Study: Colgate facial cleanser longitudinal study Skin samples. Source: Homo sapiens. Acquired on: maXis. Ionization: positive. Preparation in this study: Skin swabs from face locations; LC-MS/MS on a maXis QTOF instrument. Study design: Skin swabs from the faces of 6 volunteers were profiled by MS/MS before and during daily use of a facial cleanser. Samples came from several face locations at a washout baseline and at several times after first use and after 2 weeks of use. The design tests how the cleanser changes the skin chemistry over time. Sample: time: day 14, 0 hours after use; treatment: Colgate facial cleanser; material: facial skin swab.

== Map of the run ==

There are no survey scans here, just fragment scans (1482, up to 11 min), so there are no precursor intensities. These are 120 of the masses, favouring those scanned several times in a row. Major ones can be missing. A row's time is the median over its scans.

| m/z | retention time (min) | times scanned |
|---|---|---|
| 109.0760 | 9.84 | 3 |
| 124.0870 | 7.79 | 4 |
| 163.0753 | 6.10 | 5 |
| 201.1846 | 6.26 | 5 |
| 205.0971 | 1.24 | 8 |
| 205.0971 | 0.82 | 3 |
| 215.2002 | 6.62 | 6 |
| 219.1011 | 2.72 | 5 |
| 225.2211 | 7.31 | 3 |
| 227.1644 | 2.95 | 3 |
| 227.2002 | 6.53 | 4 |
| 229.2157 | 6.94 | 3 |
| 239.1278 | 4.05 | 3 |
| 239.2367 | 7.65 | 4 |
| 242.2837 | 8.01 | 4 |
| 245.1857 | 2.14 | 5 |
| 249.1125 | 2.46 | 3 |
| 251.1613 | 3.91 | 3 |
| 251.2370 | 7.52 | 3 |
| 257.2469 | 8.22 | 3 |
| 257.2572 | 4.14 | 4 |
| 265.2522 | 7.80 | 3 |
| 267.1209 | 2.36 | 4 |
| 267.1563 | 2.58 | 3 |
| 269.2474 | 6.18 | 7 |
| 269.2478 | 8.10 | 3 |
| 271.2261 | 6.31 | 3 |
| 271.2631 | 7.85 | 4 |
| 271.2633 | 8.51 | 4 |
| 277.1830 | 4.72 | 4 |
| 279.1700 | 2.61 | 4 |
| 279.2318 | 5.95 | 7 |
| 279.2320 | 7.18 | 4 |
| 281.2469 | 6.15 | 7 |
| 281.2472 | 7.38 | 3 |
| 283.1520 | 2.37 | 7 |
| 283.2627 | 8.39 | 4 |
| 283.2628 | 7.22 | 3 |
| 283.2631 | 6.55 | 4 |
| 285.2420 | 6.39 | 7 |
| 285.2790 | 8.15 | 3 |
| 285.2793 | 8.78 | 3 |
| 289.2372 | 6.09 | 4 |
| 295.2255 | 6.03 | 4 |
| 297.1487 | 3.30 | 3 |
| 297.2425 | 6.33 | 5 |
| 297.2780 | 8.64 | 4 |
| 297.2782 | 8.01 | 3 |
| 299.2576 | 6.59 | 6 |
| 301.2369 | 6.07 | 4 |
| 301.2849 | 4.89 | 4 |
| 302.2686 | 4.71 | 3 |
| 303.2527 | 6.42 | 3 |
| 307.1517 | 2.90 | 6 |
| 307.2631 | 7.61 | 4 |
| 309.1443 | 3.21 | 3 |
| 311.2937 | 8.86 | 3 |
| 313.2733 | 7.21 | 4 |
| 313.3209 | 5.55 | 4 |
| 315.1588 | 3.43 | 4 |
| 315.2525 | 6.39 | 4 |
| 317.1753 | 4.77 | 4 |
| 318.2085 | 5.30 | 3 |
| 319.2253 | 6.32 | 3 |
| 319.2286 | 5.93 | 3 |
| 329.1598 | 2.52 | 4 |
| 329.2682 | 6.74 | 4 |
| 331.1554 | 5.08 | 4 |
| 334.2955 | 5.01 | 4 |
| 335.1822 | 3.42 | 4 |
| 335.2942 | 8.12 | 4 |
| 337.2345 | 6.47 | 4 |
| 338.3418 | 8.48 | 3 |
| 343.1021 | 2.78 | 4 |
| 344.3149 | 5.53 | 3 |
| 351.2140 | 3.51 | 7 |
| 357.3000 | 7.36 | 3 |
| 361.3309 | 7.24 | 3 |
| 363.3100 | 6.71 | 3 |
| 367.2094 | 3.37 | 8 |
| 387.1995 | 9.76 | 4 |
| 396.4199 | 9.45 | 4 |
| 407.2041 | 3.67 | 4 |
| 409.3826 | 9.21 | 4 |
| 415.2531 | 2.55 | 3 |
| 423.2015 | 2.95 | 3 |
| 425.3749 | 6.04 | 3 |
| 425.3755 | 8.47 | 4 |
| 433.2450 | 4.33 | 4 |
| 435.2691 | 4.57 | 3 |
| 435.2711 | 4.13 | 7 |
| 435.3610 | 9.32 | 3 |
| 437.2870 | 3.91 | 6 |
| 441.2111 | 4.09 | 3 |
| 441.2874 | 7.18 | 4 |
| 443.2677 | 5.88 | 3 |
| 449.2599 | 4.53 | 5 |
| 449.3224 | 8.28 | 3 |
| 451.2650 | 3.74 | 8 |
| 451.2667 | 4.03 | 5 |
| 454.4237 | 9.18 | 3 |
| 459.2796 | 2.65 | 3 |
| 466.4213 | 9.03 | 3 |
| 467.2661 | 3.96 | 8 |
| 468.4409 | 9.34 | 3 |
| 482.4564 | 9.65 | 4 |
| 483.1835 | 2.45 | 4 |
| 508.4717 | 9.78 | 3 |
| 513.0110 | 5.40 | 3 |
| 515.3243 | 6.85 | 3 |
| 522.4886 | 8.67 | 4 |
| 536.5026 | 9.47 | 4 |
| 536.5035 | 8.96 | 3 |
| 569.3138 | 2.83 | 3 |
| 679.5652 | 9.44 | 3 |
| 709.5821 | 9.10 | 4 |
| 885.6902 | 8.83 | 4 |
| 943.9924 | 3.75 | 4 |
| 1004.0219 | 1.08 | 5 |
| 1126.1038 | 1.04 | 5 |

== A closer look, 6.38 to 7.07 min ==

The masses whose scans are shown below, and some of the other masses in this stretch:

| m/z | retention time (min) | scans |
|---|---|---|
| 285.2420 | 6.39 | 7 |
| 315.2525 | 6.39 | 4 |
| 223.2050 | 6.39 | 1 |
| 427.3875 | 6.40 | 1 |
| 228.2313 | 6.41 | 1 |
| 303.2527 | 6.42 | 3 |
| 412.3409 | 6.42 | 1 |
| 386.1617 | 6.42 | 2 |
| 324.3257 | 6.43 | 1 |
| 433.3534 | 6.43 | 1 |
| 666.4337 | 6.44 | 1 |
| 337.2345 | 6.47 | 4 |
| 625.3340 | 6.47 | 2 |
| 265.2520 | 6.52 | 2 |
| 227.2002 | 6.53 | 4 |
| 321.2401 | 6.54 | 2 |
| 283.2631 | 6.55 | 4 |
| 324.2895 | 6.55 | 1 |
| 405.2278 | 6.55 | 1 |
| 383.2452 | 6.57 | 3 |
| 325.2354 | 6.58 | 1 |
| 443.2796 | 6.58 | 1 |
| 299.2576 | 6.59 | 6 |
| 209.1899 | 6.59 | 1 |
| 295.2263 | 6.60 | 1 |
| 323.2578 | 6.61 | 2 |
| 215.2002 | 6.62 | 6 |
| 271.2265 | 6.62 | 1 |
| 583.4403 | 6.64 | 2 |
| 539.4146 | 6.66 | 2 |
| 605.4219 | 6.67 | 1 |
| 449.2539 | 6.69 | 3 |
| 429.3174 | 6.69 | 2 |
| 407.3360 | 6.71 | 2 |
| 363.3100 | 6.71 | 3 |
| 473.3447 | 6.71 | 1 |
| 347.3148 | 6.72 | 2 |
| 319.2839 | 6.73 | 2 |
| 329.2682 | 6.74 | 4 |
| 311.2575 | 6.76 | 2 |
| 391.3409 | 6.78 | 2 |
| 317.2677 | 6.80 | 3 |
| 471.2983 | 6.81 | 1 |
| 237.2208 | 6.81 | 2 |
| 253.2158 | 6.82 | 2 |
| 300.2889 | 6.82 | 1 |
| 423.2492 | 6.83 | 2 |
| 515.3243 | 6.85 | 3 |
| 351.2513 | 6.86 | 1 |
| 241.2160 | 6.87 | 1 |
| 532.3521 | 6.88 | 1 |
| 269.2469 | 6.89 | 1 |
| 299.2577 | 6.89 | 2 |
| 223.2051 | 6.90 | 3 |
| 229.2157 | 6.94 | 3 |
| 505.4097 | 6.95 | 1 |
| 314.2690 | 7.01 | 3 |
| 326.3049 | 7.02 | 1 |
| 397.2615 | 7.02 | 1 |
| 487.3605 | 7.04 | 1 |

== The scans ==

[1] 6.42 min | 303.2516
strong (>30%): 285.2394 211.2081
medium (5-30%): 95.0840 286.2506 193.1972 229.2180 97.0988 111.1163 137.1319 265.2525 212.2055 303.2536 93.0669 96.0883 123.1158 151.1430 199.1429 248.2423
Ion formula C17H35O4+; adduct and structure open. A better scan would help confirm this.

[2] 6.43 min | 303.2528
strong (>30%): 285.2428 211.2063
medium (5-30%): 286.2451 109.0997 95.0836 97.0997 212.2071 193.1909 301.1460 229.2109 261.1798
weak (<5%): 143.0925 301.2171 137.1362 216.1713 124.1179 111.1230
Tentatively the lipid MG 14:0 (C17H34O4, [M+H]+). A better scan would help confirm this. (p = 0.53).
Assigned peaks: 109.0997 C8H13+; 211.2063 C14H27O+ loss of C3H8O3; 285.2428 C17H33O3+ loss of H2O

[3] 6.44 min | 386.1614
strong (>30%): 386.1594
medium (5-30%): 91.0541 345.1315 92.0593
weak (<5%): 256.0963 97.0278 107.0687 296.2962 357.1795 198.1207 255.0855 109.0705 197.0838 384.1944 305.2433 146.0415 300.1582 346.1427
Tentative composition C22H20N5O2+. (p = 0.79).
Assigned peaks: 91.0541 C7H7+; 97.0278 C5H5O2+; 255.0855 C13H11N4O2+; 345.1315 C20H17N4O2+ loss of C2H3N; 386.1594 C22H20N5O2+ (precursor)

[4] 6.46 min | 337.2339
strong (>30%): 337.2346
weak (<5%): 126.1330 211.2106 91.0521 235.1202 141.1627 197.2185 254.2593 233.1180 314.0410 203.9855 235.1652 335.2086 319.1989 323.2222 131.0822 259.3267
Tentative composition C20H33O4+. A better scan would help confirm this.

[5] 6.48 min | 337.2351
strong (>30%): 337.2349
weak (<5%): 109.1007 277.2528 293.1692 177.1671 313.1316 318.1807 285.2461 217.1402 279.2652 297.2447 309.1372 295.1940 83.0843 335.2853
Tentative composition C20H33O4+. A better scan would help confirm this.

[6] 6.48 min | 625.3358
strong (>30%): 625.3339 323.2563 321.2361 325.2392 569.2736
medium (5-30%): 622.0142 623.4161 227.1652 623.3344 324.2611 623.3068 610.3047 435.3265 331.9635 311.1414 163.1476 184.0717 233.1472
Mass differences fit C4H8 to 569.2736. By mass alone: 163.1476 C12H19+. Formula: undetermined. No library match.

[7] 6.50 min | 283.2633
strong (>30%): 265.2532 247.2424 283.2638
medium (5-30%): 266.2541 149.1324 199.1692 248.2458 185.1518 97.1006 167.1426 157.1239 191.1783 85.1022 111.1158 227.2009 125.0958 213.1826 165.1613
Ion formula C18H35O2+; adduct and structure open. (p = 1.00). Likely class: Fatty Acyls.
Assigned peaks: 85.1022 C6H13+; 97.1006 C7H13+; 111.1158 C8H15+; 125.0958 C8H13O+; 149.1324 C11H17+; 167.1426 C11H19O+; 185.1518 C11H21O2+ loss of C7H14; 199.1692 C12H23O2+ loss of C6H12; 227.2009 C14H27O2+ loss of C4H8; 247.2424 C18H31+ loss of 2 H2O; 265.2532 C18H33O+ loss of H2O; 283.2638 C18H35O2+ (precursor)

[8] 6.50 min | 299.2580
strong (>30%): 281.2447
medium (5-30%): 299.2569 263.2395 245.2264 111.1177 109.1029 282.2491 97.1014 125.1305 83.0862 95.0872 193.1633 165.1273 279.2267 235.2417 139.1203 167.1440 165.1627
Ion formula C18H35O3+; adduct and structure open. (p = 1.00).
Assigned peaks: 83.0862 C6H11+; 97.1014 C7H13+; 111.1177 C8H15+; 165.1627 C12H21+; 167.1440 C11H19O+; 235.2417 C17H31+ loss of CH2O2 + H2O; 245.2264 C18H29+ loss of 3 H2O; 281.2447 C18H33O2+ loss of H2O; 299.2569 C18H35O3+ (precursor)

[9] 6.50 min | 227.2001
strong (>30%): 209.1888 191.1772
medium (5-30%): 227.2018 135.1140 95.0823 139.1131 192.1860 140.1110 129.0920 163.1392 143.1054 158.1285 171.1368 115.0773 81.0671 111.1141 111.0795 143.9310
Ion C14H27O2+, likely [M+H]+ of C14H26O2; structure open. A better scan would help confirm this. (p = 0.83).
Assigned peaks: 111.0795 C7H11O+; 129.0920 C7H13O2+ loss of C7H14; 143.1054 C8H15O2+ loss of C6H12; 171.1368 C10H19O2+ loss of C4H8; 209.1888 C14H25O+ loss of H2O; 227.2018 C14H27O2+ (precursor)
Structure candidates for C14H26O2 [M+H]+, most likely first: delta-Tetradecalactone, CCCCCCCCCC1CCCC(=O)O1 0.17; other 0.83

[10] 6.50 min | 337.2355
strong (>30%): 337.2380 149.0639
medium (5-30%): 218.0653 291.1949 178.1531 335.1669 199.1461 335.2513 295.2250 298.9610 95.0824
Tentative composition C20H33O4+. A better scan would help confirm this.

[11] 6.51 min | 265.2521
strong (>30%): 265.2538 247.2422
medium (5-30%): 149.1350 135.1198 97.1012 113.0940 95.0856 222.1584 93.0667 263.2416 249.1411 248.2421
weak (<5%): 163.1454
Ion C18H33O+, likely [M+H]+ of C18H32O; structure open.

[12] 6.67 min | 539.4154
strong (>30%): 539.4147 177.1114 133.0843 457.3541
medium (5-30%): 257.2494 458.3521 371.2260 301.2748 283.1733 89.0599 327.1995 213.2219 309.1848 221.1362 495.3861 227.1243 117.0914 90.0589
Ion C28H59O9+, likely [M+H]+ of C28H58O9; structure open. (p = 0.94). Likely class: Organooxygen compounds.
Assigned peaks: 89.0599 C4H9O2+; 117.0914 C6H13O2+; 177.1114 C8H17O4+; 213.2219 C14H29O+; 221.1362 C10H21O5+; 283.1733 C12H27O7+; 301.2748 C18H37O3+; 327.1995 C14H31O8+; 371.2260 C16H35O9+; 457.3541 C26H49O6+; 495.3861 C26H55O8+ loss of C2H4O; 539.4147 C28H59O9+ (precursor)
Structure candidates for C28H58O9 [M+H]+, most likely first: Octaethylene glycol monododecyl ether, CCCCCCCCCCCCOCCOCCOCCOCCOCCOCCOCCOCCO 0.34; other 0.66

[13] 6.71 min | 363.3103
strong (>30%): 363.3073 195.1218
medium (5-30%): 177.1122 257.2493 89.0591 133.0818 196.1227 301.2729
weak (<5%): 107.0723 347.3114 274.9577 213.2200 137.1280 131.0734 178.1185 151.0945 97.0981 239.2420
Level 2: 3,6,9,12-Tetraoxatetracosan-1-ol | C20H42O5 | [M+H]+ | CCCCCCCCCCCCOCCOCCOCCOCCO Chain isomers are possible.
Assigned peaks: 195.1218 C8H19O5+; 213.2200 C14H29O+; 301.2729 C18H37O3+ loss of C2H6O2; 363.3073 C20H43O5+ (precursor)

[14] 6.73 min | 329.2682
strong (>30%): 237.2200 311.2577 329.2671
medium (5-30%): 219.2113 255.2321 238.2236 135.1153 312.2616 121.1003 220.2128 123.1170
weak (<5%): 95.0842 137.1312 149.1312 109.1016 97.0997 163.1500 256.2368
Ion formula C19H37O4+; adduct and structure open. (p = 1.00).
Assigned peaks: 95.0842 C7H11+; 121.1003 C9H13+; 123.1170 C9H15+; 135.1153 C10H15+; 137.1312 C10H17+; 219.2113 C16H27+; 237.2200 C16H29O+ loss of C3H8O3; 255.2321 C16H31O2+ loss of C3H6O2; 311.2577 C19H35O3+ loss of H2O; 329.2671 C19H37O4+ (precursor)

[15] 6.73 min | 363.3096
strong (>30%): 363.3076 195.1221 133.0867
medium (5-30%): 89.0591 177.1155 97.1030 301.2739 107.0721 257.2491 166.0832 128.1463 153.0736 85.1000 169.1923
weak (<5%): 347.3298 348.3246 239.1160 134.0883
C20H42O5, [M+H]+: 3,6,9,12-Tetraoxatetracosan-1-ol or an isomer (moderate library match). CCCCCCCCCCCCOCCOCCOCCOCCO Chain isomers are possible.
Assigned peaks: 195.1221 C8H19O5+; 257.2491 C16H33O2+; 301.2739 C18H37O3+ loss of C2H6O2; 363.3076 C20H43O5+ (precursor)

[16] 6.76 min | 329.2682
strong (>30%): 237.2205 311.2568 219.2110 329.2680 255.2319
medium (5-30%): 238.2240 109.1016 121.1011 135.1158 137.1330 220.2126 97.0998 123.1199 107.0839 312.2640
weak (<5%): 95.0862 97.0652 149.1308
Ion formula C19H37O4+; adduct and structure open. (p = 1.00).
Assigned peaks: 95.0862 C7H11+; 97.0652 C6H9O+; 97.0998 C7H13+; 109.1016 C8H13+; 121.1011 C9H13+; 135.1158 C10H15+; 137.1330 C10H17+; 219.2110 C16H27+; 237.2205 C16H29O+ loss of C3H8O3; 255.2319 C16H31O2+ loss of C3H6O2; 311.2568 C19H35O3+ loss of H2O; 329.2680 C19H37O4+ (precursor)

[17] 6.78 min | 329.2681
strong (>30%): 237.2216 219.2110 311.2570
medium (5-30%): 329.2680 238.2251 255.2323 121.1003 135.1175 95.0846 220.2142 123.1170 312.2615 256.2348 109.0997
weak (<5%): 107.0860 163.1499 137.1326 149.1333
Ion formula C19H37O4+; adduct and structure open. (p = 1.00).
Assigned peaks: 95.0846 C7H11+; 107.0860 C8H11+; 109.0997 C8H13+; 121.1003 C9H13+; 123.1170 C9H15+; 135.1175 C10H15+; 137.1326 C10H17+; 219.2110 C16H27+; 237.2216 C16H29O+ loss of C3H8O3; 255.2323 C16H31O2+ loss of C3H6O2; 311.2570 C19H35O3+ loss of H2O; 329.2680 C19H37O4+ (precursor)

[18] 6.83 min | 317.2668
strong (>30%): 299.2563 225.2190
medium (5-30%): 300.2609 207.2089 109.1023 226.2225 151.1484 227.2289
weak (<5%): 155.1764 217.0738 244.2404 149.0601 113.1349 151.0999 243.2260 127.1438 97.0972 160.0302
Likely the lipid MG 15:0 (C18H36O4, [M+H]+). A better scan would help confirm this. (p = 0.70).
Assigned peaks: 109.1023 C8H13+; 151.1484 C11H19+; 207.2089 C15H27+; 299.2563 C18H35O3+ loss of H2O

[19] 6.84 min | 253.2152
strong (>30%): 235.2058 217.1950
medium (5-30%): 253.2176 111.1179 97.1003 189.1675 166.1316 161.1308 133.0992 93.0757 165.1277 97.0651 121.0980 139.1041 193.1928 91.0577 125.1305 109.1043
Ion formula C16H29O2+; adduct and structure open. Possibly formed in the source. (p = 0.99).
Assigned peaks: 97.0651 C6H9O+; 97.1003 C7H13+; 111.1179 C8H15+; 165.1277 C11H17O+ loss of C5H12O; 217.1950 C16H25+ loss of 2 H2O; 235.2058 C16H27O+ loss of H2O; 253.2176 C16H29O2+ (precursor)

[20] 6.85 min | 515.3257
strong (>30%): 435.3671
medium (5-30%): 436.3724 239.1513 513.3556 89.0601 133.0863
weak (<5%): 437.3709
Tentative composition C24H51O9S+. A better scan would help confirm this. (p = 0.69).
Assigned peaks: 89.0601 C4H9O2+; 133.0863 C6H13O3+; 435.3671 C24H51O6+ loss of SO3
Structure candidates for C24H50O9S [M+H]+, most likely first: CCCCCCCCCCCCCCOCCOCCOCCOCCOCCOS(=O)(=O)O 0.24; other 0.76

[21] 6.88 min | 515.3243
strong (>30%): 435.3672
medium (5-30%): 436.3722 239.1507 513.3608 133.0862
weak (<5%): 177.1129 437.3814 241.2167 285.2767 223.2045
[M+H]+ of C24H50O9S; a weak lead is CCCCCCCCCCCCCCOCCOCCOCCOCCOCCOS(=O)(=O)O or something close to it. (p = 0.61). Likely class: Organic sulfuric acids and derivatives.
Assigned peaks: 133.0862 C6H13O3+; 177.1129 C8H17O4+; 435.3672 C24H51O6+ loss of SO3

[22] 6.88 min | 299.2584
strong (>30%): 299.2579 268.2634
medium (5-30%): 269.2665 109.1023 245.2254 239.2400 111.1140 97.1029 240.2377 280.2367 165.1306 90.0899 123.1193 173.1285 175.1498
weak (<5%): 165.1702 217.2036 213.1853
Tentative composition C18H35O3+.

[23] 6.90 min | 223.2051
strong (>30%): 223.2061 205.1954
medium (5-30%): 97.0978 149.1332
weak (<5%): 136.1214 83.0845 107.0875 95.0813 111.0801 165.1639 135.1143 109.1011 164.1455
Ion C15H27O+, likely [M+H]+ of C15H26O; structure open. (p = 0.95).
Assigned peaks: 83.0845 C6H11+; 109.1011 C8H13+; 111.0801 C7H11O+; 149.1332 C11H17+ loss of C4H10O; 165.1639 C12H21+ loss of C3H6O; 205.1954 C15H25+ loss of H2O; 223.2061 C15H27O+ (precursor)
Structure candidates for C15H26O [M+H]+, most likely first: Cedrol, CC1CCC2C(C)(C)C3CC12CCC3(C)O 0.19; Caryolan-1-ol, CC12CCCC(O)(C1)C1CC(C)(C)C1CC2 0.07; Guaiol(-), CC1CCC(C(C)(C)O)CC2=C1CCC2C 0.04; 2,6,6,9-tetramethyltricyclo[5.4.0.02,9]undecan-11-ol, CC1(C)CCCC2(C)C3C(O)CC2(C)CC31 0.04; 3,3,5,9-tetramethyltricyclo[6.3.0.01,5]undecan-2-ol, CC1CCC23C1CCC2(C)CC(C)(C)C3O 0.03; other 0.63

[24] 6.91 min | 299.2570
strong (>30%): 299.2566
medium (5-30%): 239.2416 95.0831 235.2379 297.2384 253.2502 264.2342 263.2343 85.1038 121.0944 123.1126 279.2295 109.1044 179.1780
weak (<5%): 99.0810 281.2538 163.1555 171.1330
Tentative composition C18H35O3+.

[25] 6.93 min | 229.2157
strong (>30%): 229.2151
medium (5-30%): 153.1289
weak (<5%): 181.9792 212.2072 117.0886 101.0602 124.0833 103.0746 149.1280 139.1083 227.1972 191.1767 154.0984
Ion C14H29O2+, likely [M+H]+ of C14H28O2; structure open.

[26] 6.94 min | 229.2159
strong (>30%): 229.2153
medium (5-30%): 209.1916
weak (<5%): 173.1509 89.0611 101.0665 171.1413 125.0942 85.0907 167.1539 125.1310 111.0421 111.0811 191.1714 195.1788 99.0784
Tentative composition C14H29O2+. A better scan would help confirm this.

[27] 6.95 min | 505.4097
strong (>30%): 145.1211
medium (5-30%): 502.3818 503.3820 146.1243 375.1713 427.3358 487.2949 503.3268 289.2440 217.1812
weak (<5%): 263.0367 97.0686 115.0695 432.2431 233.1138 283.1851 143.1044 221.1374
Tentative composition C28H57O7+. (p = 0.82). Likely class: Organooxygen compounds.
Assigned peaks: 145.1211 C8H17O2+; 217.1812 C12H25O3+

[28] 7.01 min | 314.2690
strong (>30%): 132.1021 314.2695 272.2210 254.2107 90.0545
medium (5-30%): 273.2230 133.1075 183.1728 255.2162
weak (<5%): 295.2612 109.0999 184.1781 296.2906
Ion C18H36NO3+, likely [M+H]+ of C18H35NO3; structure open. (p = 0.98). Likely class: Carboxylic acids and derivatives.
Assigned peaks: 90.0545 C3H8NO2+; 132.1021 C6H14NO2+; 183.1728 C12H23O+; 254.2107 C15H28NO2+ loss of C3H8O; 272.2210 C15H30NO3+ loss of C3H6; 314.2695 C18H36NO3+ (precursor)
Structure candidates for C18H35NO3 [M+H]+, most likely first: propan-2-yl 2-[dodecanoyl(methyl)amino]acetate, CCCCCCCCCCCC(=O)N(C)CC(=O)OC(C)C 0.16; other 0.84

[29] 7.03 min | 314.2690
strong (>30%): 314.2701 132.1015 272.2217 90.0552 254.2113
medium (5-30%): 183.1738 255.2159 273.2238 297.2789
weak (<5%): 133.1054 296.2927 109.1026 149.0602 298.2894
Ion C18H36NO3+, likely [M+H]+ of C18H35NO3; structure open. (p = 0.98). Likely class: Carboxylic acids and derivatives.
Assigned peaks: 90.0552 C3H8NO2+; 132.1015 C6H14NO2+; 183.1738 C12H23O+; 254.2113 C15H28NO2+ loss of C3H8O; 272.2217 C15H30NO3+ loss of C3H6; 314.2701 C18H36NO3+ (precursor)
Structure candidates for C18H35NO3 [M+H]+, most likely first: propan-2-yl 2-[dodecanoyl(methyl)amino]acetate, CCCCCCCCCCCC(=O)N(C)CC(=O)OC(C)C 0.16; other 0.84

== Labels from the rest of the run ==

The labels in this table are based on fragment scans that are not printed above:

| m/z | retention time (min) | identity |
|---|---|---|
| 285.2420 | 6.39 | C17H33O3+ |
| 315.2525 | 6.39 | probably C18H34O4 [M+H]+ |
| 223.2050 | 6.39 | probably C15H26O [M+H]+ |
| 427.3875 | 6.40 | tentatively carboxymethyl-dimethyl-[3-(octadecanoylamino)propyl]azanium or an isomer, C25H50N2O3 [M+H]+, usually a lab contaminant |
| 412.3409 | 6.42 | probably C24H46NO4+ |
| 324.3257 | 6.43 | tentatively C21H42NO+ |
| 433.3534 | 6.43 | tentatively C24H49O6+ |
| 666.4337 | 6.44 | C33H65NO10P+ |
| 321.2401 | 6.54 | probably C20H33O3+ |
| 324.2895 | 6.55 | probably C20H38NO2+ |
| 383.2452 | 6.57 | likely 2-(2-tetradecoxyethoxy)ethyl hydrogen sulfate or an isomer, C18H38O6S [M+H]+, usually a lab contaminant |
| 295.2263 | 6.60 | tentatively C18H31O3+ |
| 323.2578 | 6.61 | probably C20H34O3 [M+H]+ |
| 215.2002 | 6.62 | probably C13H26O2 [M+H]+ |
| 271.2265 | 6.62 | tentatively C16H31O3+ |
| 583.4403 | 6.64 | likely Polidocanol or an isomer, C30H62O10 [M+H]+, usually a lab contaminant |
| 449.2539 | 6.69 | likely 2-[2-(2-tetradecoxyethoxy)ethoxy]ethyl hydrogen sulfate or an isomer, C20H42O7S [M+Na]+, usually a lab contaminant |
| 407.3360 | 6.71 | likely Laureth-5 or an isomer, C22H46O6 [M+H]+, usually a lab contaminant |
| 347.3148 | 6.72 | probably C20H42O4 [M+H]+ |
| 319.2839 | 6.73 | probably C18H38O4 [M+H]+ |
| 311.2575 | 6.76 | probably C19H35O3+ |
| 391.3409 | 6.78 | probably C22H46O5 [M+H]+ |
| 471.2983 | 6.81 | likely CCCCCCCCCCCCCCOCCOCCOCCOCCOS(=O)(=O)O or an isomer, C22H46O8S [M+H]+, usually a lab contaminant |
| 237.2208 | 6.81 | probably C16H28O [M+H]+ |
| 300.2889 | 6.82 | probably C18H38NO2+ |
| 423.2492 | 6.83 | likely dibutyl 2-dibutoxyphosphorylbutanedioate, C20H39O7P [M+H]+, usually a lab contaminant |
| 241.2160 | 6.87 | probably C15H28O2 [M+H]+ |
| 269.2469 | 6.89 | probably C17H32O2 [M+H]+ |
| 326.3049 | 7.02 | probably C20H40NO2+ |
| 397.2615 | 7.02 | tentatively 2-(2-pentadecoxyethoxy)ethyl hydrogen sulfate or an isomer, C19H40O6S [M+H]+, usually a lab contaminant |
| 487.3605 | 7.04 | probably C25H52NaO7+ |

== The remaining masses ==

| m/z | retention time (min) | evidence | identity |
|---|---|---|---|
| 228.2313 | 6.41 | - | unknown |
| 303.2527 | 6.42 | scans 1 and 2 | tentatively MG 14:0, C17H34O4 [M+H]+ |
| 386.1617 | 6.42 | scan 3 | tentatively C22H20N5O2+ |
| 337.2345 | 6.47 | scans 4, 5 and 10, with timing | tentatively C20H33O4+, though it may just be [M+Na]+ of the molecule that gives 315.2525 (C18H34O4) |
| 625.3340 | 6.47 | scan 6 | unknown |
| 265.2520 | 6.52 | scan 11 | probably C18H32O [M+H]+ |
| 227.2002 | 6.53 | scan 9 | probably C14H26O2 [M+H]+ |
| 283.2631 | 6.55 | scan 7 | C18H35O2+ |
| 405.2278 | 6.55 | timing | probably [M+Na]+ of the molecule that gives 383.2452 (C18H38O6S), usually a lab contaminant |
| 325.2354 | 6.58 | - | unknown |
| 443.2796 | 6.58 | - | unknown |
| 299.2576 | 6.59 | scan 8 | C18H35O3+ |
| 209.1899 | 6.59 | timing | probably [M+H-H2O]+ of the molecule that gives 227.2002 (C14H26O2) |
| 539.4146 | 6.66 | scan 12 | probably C28H58O9 [M+H]+ |
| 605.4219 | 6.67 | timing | probably [M+Na]+ of the molecule that gives 583.4403 (likely Polidocanol or an isomer), usually a lab contaminant |
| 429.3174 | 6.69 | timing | probably [M+Na]+ of the molecule that gives 407.3360 (likely Laureth-5 or an isomer), usually a lab contaminant |
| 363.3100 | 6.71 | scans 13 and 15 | putatively 3,6,9,12-Tetraoxatetracosan-1-ol or an isomer, C20H42O5 [M+H]+, usually a lab contaminant |
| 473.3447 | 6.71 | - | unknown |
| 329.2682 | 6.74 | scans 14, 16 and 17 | C19H37O4+ |
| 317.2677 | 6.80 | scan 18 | likely MG 15:0, C18H36O4 [M+H]+ |
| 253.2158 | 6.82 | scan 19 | C16H29O2+ |
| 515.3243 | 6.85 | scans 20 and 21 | tentatively CCCCCCCCCCCCCCOCCOCCOCCOCCOCCOS(=O)(=O)O or an isomer, C24H50O9S [M+H]+, usually a lab contaminant |
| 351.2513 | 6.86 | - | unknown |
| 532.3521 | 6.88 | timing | probably [M+NH4]+ of the molecule that gives 515.3243 (tentatively CCCCCCCCCCCCCCOCCOCCOCCOCCOCCOS(=O)(=O)O or an isomer), usually a lab contaminant |
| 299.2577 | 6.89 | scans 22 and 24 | tentatively C18H35O3+ |
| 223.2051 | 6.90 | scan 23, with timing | probably [M+H-H2O]+ of the molecule that gives 241.2160 (C15H28O2) |
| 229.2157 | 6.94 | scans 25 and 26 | probably C14H28O2 [M+H]+ |
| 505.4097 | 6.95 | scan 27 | tentatively C28H57O7+ |
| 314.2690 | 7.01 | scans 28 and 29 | probably C18H35NO3 [M+H]+ |

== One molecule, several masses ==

- At 6.53 min, 2 masses probably come from one molecule, C14H26O2: 227.2002 [M+H]+ and 209.1899 [M+H-H2O]+.
- At 6.57 min, 2 masses probably come from one molecule, likely 2-(2-tetradecoxyethoxy)ethyl hydrogen sulfate or an isomer (C18H38O6S), usually a lab contaminant: 383.2452 [M+H]+ and 405.2278 [M+Na]+.
- At 6.64 min, 2 masses probably come from one molecule, likely Polidocanol or an isomer (C30H62O10), usually a lab contaminant: 583.4403 [M+H]+ and 605.4219 [M+Na]+.
- At 6.71 min, 2 masses probably come from one molecule, likely Laureth-5 or an isomer (C22H46O6), usually a lab contaminant: 407.3360 [M+H]+ and 429.3174 [M+Na]+.
- At 6.85 min, 2 masses probably come from one molecule, tentatively CCCCCCCCCCCCCCOCCOCCOCCOCCOCCOS(=O)(=O)O or an isomer (C24H50O9S), usually a lab contaminant: 515.3243 [M+H]+ and 532.3521 [M+NH4]+.
- At 6.87 min, 2 masses probably come from one molecule, C15H28O2: 241.2160 [M+H]+ and 223.2051 [M+H-H2O]+.